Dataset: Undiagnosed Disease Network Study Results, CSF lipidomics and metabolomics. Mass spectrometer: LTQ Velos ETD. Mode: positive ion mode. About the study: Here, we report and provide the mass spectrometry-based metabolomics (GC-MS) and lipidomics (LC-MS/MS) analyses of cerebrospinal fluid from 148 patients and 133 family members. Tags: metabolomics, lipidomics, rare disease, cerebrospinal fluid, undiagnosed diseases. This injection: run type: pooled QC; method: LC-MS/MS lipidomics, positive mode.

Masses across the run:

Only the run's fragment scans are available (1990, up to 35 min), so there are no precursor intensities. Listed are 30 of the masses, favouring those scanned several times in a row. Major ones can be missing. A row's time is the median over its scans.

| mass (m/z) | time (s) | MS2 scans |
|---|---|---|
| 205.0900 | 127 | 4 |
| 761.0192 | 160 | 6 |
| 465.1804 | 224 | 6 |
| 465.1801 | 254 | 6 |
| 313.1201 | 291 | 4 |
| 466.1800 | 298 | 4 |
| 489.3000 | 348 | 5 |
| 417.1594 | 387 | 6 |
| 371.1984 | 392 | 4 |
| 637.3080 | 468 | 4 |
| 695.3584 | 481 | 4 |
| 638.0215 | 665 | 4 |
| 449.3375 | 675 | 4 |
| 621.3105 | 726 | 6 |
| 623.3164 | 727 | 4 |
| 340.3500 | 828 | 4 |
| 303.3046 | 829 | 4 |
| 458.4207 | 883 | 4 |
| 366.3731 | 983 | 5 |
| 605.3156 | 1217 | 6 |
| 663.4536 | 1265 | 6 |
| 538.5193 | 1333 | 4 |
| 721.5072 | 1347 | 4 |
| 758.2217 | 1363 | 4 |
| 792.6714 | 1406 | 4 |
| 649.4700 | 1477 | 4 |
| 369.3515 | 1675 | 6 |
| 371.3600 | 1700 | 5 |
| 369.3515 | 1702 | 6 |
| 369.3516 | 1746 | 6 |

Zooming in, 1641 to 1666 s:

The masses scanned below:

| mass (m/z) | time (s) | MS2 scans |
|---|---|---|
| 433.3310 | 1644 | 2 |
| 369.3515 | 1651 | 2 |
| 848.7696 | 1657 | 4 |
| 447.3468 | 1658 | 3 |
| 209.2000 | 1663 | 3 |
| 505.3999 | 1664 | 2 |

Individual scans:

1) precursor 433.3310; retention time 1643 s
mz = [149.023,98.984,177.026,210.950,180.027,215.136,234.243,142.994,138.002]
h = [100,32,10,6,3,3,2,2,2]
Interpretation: Best ion formula, uncertain: C27H45O4+.
Structure candidates for C27H44O4 [M+H]+, most likely first:
2-O-decyl 1-O-nonyl benzene-1,2-dicarboxylate, CCCCCCCCCCOC(=O)c1ccccc1C(=O)OCCCCCCCCC 0.16
other 0.84
Peak formulas, by exact mass:
149.023 C8H5O3+

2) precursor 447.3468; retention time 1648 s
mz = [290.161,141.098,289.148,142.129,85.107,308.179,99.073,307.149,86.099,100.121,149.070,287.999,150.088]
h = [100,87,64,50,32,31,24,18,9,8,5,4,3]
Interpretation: Best ion formula, uncertain: C28H47O4+. A better scan would help confirm this. Much of the strong signal is not assigned to this ion.

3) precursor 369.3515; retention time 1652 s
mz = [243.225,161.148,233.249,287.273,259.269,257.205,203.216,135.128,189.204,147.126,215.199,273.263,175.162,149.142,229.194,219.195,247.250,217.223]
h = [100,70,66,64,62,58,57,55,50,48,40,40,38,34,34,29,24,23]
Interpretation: The ion is C27H45+. A better scan would help confirm this. Much of the strong signal is not assigned to this ion.

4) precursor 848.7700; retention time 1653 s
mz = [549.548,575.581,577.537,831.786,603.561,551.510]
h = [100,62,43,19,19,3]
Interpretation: The ion is C53H102NO6+. A better scan would help confirm this.

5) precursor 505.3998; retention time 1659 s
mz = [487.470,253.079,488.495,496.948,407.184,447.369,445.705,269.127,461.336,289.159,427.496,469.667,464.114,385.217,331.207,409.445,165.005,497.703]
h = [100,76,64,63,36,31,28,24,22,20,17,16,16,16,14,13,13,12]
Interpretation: Best ion formula, uncertain: C30H53N2O4+. A better scan would help confirm this. Much of the strong signal is not assigned to this ion.

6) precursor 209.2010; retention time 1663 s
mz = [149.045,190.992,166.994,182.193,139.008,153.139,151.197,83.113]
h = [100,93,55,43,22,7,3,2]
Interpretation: The ion is C13H25N2+. A better scan would help confirm this. Much of the strong signal is not assigned to this ion.

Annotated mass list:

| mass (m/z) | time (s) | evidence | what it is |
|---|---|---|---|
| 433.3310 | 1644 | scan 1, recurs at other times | tentatively C27H45O4+ (perhaps background, or a peak's tail) |
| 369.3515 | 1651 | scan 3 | probably C27H45+ (the spectrum may be mixed) |
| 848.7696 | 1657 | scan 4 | probably C53H102NO6+ |
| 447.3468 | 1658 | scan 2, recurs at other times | tentatively C28H47O4+ (the spectrum may be mixed) (perhaps background, or a peak's tail) |
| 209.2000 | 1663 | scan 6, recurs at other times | probably C13H25N2+ (the spectrum may be mixed) (perhaps background, or a peak's tail) |
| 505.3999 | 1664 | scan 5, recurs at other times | tentatively C30H53N2O4+ (the spectrum may be mixed) (perhaps background, or a peak's tail) |